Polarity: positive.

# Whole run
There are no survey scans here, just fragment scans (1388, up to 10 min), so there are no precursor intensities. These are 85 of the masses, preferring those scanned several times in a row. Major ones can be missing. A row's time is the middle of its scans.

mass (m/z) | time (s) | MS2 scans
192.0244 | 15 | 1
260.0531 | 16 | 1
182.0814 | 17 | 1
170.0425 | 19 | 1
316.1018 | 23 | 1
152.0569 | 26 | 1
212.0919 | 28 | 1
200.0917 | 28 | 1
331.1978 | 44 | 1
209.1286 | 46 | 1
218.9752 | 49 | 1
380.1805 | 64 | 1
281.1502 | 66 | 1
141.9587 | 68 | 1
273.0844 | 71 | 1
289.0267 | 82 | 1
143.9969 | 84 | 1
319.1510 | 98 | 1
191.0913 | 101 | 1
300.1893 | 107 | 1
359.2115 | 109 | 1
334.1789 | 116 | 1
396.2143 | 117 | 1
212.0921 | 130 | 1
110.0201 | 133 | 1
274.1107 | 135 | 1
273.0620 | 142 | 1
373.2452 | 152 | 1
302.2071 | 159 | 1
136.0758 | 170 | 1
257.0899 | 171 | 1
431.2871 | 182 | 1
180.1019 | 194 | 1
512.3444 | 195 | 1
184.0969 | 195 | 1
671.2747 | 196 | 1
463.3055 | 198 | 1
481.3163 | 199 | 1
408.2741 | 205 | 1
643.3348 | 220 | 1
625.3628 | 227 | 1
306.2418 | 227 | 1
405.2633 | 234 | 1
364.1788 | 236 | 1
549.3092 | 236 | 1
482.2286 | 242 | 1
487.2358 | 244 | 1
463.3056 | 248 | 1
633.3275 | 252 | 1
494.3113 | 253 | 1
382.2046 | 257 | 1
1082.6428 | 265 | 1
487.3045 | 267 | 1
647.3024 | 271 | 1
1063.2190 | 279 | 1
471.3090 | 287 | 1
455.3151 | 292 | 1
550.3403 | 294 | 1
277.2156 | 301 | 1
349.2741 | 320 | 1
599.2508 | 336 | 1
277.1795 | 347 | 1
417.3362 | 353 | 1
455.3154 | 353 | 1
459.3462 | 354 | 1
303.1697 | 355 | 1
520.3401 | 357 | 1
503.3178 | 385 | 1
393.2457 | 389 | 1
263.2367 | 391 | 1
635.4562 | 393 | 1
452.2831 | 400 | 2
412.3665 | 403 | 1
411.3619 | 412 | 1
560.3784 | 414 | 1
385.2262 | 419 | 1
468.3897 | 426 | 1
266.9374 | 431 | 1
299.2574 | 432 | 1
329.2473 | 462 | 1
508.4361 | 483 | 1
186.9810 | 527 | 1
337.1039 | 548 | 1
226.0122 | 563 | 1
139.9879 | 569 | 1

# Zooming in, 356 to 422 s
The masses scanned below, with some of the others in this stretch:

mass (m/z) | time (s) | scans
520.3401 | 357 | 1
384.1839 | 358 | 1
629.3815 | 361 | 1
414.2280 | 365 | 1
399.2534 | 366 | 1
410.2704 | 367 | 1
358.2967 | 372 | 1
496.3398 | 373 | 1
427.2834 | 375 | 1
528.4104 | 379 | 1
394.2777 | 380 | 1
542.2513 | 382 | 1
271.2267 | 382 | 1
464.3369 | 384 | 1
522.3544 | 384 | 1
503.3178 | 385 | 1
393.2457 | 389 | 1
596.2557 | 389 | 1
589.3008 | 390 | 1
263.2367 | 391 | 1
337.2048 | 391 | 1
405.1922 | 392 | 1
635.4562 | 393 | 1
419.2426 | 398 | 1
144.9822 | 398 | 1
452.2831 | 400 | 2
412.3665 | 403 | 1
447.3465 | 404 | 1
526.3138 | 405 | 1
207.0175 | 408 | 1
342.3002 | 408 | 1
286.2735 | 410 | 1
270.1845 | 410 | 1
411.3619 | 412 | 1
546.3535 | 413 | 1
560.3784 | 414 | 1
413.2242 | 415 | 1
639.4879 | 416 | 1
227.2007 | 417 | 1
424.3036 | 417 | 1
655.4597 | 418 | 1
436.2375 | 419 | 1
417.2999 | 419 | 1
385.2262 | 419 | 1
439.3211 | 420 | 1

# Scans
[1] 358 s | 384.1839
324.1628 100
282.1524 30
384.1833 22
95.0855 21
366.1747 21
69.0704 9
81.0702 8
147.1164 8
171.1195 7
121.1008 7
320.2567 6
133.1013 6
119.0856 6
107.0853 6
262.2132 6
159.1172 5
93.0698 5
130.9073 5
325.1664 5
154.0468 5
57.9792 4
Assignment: Ion formula probably C19H30NO5S+.
Peak assignments: 69.0704 = C5H9+; 81.0702 = C6H9+; 93.0698 = C7H9+; 95.0855 = C7H11+; 107.0853 = C8H11+; 119.0856 = C9H11+; 121.1008 = C9H13+; 133.1013 = C10H13+; 147.1164 = C11H15+; 159.1172 = C12H15+; 171.1195 = C10H19S+; 282.1524 = C15H24NO2S+; 324.1628 = C17H26NO3S+; 366.1747 = C19H28NO4S+; 384.1833 = C19H30NO5S+ precursor
Ranked candidates for C19H29NO5S [M+H]+: CC1=CC(=O)OC2CC(CCCCCCC1)OC(O)(C1CSC(=O)N1)C2 0.17; something else 0.83

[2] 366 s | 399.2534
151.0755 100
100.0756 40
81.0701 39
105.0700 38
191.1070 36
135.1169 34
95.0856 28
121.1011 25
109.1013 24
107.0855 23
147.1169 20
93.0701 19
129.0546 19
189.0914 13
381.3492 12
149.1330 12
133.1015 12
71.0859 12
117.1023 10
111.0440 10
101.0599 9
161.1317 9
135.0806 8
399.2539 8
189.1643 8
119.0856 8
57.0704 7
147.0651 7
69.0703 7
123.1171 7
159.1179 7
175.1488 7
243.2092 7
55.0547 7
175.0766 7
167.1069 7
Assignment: The ion is C25H35O4+. Class: Prenol lipids.
Peak assignments: 55.0547 = C4H7+; 57.0704 = C4H9+; 69.0703 = C5H9+; 71.0859 = C5H11+; 81.0701 = C6H9+; 93.0701 = C7H9+; 95.0856 = C7H11+; 101.0599 = C5H9O2+; 105.0700 = C8H9+; 107.0855 = C8H11+; 109.1013 = C8H13+; 111.0440 = C6H7O2+; 119.0856 = C9H11+; 121.1011 = C9H13+; 123.1171 = C9H15+; 129.0546 = C6H9O3+; 133.1015 = C10H13+; 135.0806 = C9H11O+; 135.1169 = C10H15+; 147.0651 = C6H11O4+; 147.1169 = C11H15+; 149.1330 = C11H17+; 151.0755 = C9H11O2+; 159.1179 = C12H15+; 161.1317 = C12H17+; 167.1069 = C10H15O2+; 175.1488 = C13H19+; 189.0914 = C12H13O2+; 189.1643 = C14H21+; 191.1070 = C12H15O2+; 399.2539 = C25H35O4+ precursor

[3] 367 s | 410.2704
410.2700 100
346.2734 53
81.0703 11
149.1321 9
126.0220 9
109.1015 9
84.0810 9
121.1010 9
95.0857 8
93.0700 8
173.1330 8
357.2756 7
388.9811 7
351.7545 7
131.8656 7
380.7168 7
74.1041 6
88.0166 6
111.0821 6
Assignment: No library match. Tentative formulas, best first: C26H36NO3+ 0.27. Fragments with one fitting formula: 173.1330 C13H17+, 149.1321 C11H17+, 121.1010 C9H13+, 109.1015 C8H13+, 95.0857 C7H11+, 93.0700 C7H9+, 84.0810 C5H10N+, 81.0703 C6H9+. Commonly read as 84.0810 (lysine or pipecolate immonium), though other structures fit.

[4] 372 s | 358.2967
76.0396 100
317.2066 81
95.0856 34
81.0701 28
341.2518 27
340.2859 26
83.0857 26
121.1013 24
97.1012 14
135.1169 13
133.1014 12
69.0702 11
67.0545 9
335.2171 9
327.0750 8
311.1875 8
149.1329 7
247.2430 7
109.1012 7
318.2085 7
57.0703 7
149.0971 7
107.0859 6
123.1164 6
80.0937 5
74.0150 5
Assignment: The ion is C20H40NO4+.
Peak assignments: 57.0703 = C4H9+; 67.0545 = C5H7+; 69.0702 = C5H9+; 76.0396 = C2H6NO2+; 81.0701 = C6H9+; 83.0857 = C6H11+; 95.0856 = C7H11+; 97.1012 = C7H13+; 107.0859 = C8H11+; 109.1012 = C8H13+; 121.1013 = C9H13+; 123.1164 = C9H15+; 133.1014 = C10H13+; 135.1169 = C10H15+; 149.0971 = C10H13O+; 149.1329 = C11H17+; 247.2430 = C18H31+; 340.2859 = C20H38NO3+

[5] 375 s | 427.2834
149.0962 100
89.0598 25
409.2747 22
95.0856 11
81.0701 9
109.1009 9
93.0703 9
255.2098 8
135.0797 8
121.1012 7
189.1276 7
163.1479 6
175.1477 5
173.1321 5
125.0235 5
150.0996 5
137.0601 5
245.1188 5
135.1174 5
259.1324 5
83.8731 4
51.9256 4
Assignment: Ion formula probably C27H39O4+.
Peak assignments: 81.0701 = C6H9+; 93.0703 = C7H9+; 95.0856 = C7H11+; 109.1009 = C8H13+; 121.1012 = C9H13+; 125.0235 = C6H5O3+; 135.0797 = C9H11O+; 135.1174 = C10H15+; 137.0601 = C8H9O2+; 149.0962 = C10H13O+; 163.1479 = C12H19+; 173.1321 = C13H17+; 175.1477 = C13H19+; 189.1276 = C13H17O+; 245.1188 = C15H17O3+; 255.2098 = C19H27+; 259.1324 = C16H19O3+; 409.2747 = C27H37O3+

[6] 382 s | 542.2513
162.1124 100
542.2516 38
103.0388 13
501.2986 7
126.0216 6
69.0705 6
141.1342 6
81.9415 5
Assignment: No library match. No confident formula. Fragments with one fitting formula: 103.0388 C4H7O3+, 69.0705 C5H9+.

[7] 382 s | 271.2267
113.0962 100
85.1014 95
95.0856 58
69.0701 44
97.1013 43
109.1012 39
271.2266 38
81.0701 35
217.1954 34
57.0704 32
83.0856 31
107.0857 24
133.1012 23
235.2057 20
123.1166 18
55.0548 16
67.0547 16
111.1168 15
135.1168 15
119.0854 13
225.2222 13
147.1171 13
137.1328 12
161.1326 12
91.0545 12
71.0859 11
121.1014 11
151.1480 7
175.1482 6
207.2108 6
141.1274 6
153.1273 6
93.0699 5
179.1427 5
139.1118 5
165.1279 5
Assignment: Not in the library, but it fragments like FA 18:1;O2 offset by -44.0262 = -C2H4O. That gives C16H30O3 ([M+H]+). The scaffold is a hypothesis.
Peak assignments: 55.0548 = C4H7+; 57.0704 = C4H9+; 67.0547 = C5H7+; 69.0701 = C5H9+; 71.0859 = C5H11+; 81.0701 = C6H9+; 83.0856 = C6H11+; 85.1014 = C6H13+; 91.0545 = C7H7+; 93.0699 = C7H9+; 95.0856 = C7H11+; 97.1013 = C7H13+; 107.0857 = C8H11+; 109.1012 = C8H13+; 113.0962 = C7H13O+; 119.0854 = C9H11+; 121.1014 = C9H13+; 123.1166 = C9H15+; 133.1012 = C10H13+; 135.1168 = C10H15+; 137.1328 = C10H17+; 147.1171 = C11H15+; 151.1480 = C11H19+; 153.1273 = C10H17O+; 217.1954 = C16H25+; 235.2057 = C16H27O+; 271.2266 = C16H31O3+ precursor

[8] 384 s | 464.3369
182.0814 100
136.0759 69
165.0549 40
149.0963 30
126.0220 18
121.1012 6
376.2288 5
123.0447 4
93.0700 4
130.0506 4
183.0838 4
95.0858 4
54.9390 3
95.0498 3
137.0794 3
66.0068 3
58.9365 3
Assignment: Ion C27H46NO5+, likely [M+H]+ of C27H45NO5; structure open. Class: Carboxylic acids and derivatives.
Peak assignments: 93.0700 = C7H9+; 121.1012 = C9H13+; 123.0447 = C7H7O2+; 136.0759 = C8H10NO+; 149.0963 = C10H13O+; 165.0549 = C9H9O3+; 182.0814 = C9H12NO3+

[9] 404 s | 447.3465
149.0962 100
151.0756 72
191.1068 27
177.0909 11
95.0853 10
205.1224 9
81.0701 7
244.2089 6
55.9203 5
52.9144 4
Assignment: The ion is C28H47O4+. Class: Prenol lipids.
Peak assignments: 81.0701 = C6H9+; 95.0853 = C7H11+; 149.0962 = C10H13O+; 151.0756 = C9H11O2+; 177.0909 = C11H13O2+; 191.1068 = C12H15O2+; 205.1224 = C13H17O2+
Ranked candidates for C28H46O4 [M+H]+: 13'-Carboxy-gamma-tocopherol, Cc1c(O)cc2c(c1C)OC(C)(CCCC(C)CCCC(C)CCCC(C)C(=O)O)CC2 0.45; COc1cc(C)c2c(c1)CCC(C)(CCCC(C)CCCC(C)CCCC(C)C(=O)O)O2 0.05; something else 0.50

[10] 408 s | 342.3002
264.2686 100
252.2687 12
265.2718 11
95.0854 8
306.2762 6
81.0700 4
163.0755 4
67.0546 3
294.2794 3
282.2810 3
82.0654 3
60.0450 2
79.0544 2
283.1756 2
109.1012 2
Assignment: Level 3: C20H39NO3 | [M+H]+ | Cer 18:1;O2/2:0 or isomer.
Peak assignments: 60.0450 = C2H6NO+; 252.2687 = C17H34N+; 264.2686 = C18H34N+; 294.2794 = C19H36NO+

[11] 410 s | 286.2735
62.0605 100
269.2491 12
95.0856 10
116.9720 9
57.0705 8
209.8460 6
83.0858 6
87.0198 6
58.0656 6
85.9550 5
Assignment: NAE 15:0, C17H35NO2, [M+H]+; N-acylethanolamine by its class-specific fragments.
Peak assignments: 57.0705 = C4H9+; 58.0656 = C3H8N+; 62.0605 = C2H8NO+; 83.0858 = C6H11+; 95.0856 = C7H11+; 269.2491 = C17H33O2+

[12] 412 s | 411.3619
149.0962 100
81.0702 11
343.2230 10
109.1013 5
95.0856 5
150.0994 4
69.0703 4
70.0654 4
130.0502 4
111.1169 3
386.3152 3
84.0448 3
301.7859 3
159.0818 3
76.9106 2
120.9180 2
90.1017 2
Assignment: Tentatively CC(C)=CCCC(C)CCCC(C)=CCCC1(C)CCc2cc(C)c(C)c(C)c2O1 or a related isomer (C29H46O, [M+H]+).
Peak assignments: 69.0703 = C5H9+; 81.0702 = C6H9+; 95.0856 = C7H11+; 109.1013 = C8H13+; 149.0962 = C10H13O+
Ranked candidates for C29H46O [M+H]+: CC(C)=CCCC(C)CCCC(C)=CCCC1(C)CCc2cc(C)c(C)c(C)c2O1 0.27; CC(C)=CCCC(C)=CCCC(C)CCCC1(C)CCc2c(C)cc(C)c(C)c2O1 (in silico) 0.13; something else 0.60

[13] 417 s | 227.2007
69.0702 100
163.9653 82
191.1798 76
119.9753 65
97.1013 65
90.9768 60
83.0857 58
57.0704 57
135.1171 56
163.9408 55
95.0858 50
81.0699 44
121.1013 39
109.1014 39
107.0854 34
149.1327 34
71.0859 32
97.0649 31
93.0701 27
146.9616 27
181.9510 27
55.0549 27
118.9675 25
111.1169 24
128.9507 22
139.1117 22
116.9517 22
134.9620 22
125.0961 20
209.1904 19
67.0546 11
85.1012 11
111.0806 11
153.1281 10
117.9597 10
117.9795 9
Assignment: The ion is C14H27O2+.
Peak assignments: 55.0549 = C4H7+; 57.0704 = C4H9+; 67.0546 = C5H7+; 69.0702 = C5H9+; 71.0859 = C5H11+; 81.0699 = C6H9+; 83.0857 = C6H11+; 85.1012 = C6H13+; 93.0701 = C7H9+; 95.0858 = C7H11+; 97.0649 = C6H9O+; 97.1013 = C7H13+; 107.0854 = C8H11+; 109.1014 = C8H13+; 111.0806 = C7H11O+; 111.1169 = C8H15+; 121.1013 = C9H13+; 125.0961 = C8H13O+; 139.1117 = C9H15O+; 149.1327 = C11H17+; 153.1281 = C10H17O+; 191.1798 = C14H23+; 209.1904 = C14H25O+

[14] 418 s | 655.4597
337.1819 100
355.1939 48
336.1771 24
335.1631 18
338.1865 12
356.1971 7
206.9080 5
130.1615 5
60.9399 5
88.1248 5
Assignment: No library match. Tentative formulas, best first: C37H67O7S+ 0.54. Top candidate: [M+H]+ of C37H66O7S.

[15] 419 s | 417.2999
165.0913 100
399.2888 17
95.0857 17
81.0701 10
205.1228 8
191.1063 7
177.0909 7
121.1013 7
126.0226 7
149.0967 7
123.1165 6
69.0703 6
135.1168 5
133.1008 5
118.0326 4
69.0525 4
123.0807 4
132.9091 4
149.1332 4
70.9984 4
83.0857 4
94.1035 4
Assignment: The ion is C26H41O4+. Class: Prenol lipids.
Peak assignments: 69.0703 = C5H9+; 81.0701 = C6H9+; 95.0857 = C7H11+; 121.1013 = C9H13+; 123.1165 = C9H15+; 133.1008 = C10H13+; 135.1168 = C10H15+; 149.0967 = C10H13O+; 165.0913 = C10H13O2+; 177.0909 = C11H13O2+; 191.1063 = C12H15O2+; 205.1228 = C13H17O2+; 399.2888 = C26H39O3+

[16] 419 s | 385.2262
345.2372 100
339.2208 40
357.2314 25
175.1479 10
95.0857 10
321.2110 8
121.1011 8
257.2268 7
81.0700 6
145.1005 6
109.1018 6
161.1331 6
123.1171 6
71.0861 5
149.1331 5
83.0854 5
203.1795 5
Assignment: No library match. No confident formula. Precursor loses CO to 357.2314, CH2O2 to 339.2208. Fragments with one fitting formula: 161.1331 C12H17+, 149.1331 C11H17+, 145.1005 C11H13+, 123.1171 C9H15+, 121.1011 C9H13+, 109.1018 C8H13+, 95.0857 C7H11+, 81.0700 C6H9+, 71.0861 C5H11+.

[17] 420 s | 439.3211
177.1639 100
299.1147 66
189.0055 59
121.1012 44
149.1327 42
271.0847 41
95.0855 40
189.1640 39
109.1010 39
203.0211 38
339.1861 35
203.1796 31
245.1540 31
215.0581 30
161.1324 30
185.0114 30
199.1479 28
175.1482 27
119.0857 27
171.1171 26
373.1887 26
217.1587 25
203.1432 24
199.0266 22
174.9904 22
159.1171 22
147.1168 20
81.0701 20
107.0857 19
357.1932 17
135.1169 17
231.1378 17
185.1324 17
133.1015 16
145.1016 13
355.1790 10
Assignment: Ion C29H43O3+, likely [M+H]+ of C29H42O3; structure open.
Peak assignments: 81.0701 = C6H9+; 95.0855 = C7H11+; 107.0857 = C8H11+; 109.1010 = C8H13+; 119.0857 = C9H11+; 121.1012 = C9H13+; 133.1015 = C10H13+; 135.1169 = C10H15+; 145.1016 = C11H13+; 147.1168 = C11H15+; 149.1327 = C11H17+; 159.1171 = C12H15+; 161.1324 = C12H17+; 171.1171 = C13H15+; 175.1482 = C13H19+; 177.1639 = C13H21+; 185.1324 = C14H17+; 189.1640 = C14H21+; 199.1479 = C15H19+; 203.1432 = C14H19O+; 203.1796 = C15H23+; 217.1587 = C15H21O+; 231.1378 = C15H19O2+; 245.1540 = C16H21O2+
Ranked candidates for C29H42O3 [M+H]+: CC12CCC3(CCC4(C)C(=C3C1)C=CC1C3(C)CCC(O)C(C)(C)C3CCC14C)C(=O)O2 (in silico) 0.13; something else 0.87

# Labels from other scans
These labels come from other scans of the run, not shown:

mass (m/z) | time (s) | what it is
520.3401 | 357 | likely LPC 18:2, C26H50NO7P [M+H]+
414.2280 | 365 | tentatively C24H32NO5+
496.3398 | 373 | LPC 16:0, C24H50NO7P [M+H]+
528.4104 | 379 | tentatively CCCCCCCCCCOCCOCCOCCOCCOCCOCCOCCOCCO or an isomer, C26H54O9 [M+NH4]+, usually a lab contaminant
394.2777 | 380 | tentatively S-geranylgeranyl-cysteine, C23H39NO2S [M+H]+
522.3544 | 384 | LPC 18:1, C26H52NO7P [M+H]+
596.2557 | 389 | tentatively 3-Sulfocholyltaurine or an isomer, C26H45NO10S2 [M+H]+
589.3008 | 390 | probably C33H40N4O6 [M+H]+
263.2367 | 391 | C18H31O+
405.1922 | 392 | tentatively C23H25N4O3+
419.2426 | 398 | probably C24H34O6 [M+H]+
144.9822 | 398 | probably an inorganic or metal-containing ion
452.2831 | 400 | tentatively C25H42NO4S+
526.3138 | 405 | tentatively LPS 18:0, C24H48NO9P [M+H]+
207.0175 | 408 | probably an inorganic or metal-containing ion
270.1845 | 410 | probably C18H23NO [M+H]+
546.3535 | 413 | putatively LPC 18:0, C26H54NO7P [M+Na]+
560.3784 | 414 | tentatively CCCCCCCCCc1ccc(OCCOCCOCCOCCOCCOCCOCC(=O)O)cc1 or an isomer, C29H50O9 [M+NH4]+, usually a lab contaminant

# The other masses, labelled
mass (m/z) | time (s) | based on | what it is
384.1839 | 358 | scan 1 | tentatively C19H30NO5S+
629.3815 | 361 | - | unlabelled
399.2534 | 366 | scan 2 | C25H35O4+
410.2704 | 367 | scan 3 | unlabelled
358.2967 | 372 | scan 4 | C20H40NO4+
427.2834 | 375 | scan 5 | tentatively C27H39O4+
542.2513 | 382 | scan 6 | unlabelled
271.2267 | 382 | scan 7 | probably C16H30O3 [M+H]+
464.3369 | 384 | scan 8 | probably C27H45NO5 [M+H]+
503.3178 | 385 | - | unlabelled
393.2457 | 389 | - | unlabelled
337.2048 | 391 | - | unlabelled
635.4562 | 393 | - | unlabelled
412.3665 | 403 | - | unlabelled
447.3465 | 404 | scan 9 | C28H47O4+
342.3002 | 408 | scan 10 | tentatively Cer 18:1;O2/2:0 or an isomer, C20H39NO3 [M+H]+
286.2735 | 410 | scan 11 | NAE 15:0, C17H35NO2 [M+H]+
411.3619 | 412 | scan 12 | tentatively CC(C)=CCCC(C)CCCC(C)=CCCC1(C)CCc2cc(C)c(C)c(C)c2O1 or an isomer, C29H46O [M+H]+
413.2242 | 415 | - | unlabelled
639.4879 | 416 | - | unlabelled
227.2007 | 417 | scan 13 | C14H27O2+
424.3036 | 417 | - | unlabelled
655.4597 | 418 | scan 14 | unlabelled
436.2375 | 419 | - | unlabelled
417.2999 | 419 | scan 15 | C26H41O4+
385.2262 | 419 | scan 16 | unlabelled
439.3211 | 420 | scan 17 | probably C29H42O3 [M+H]+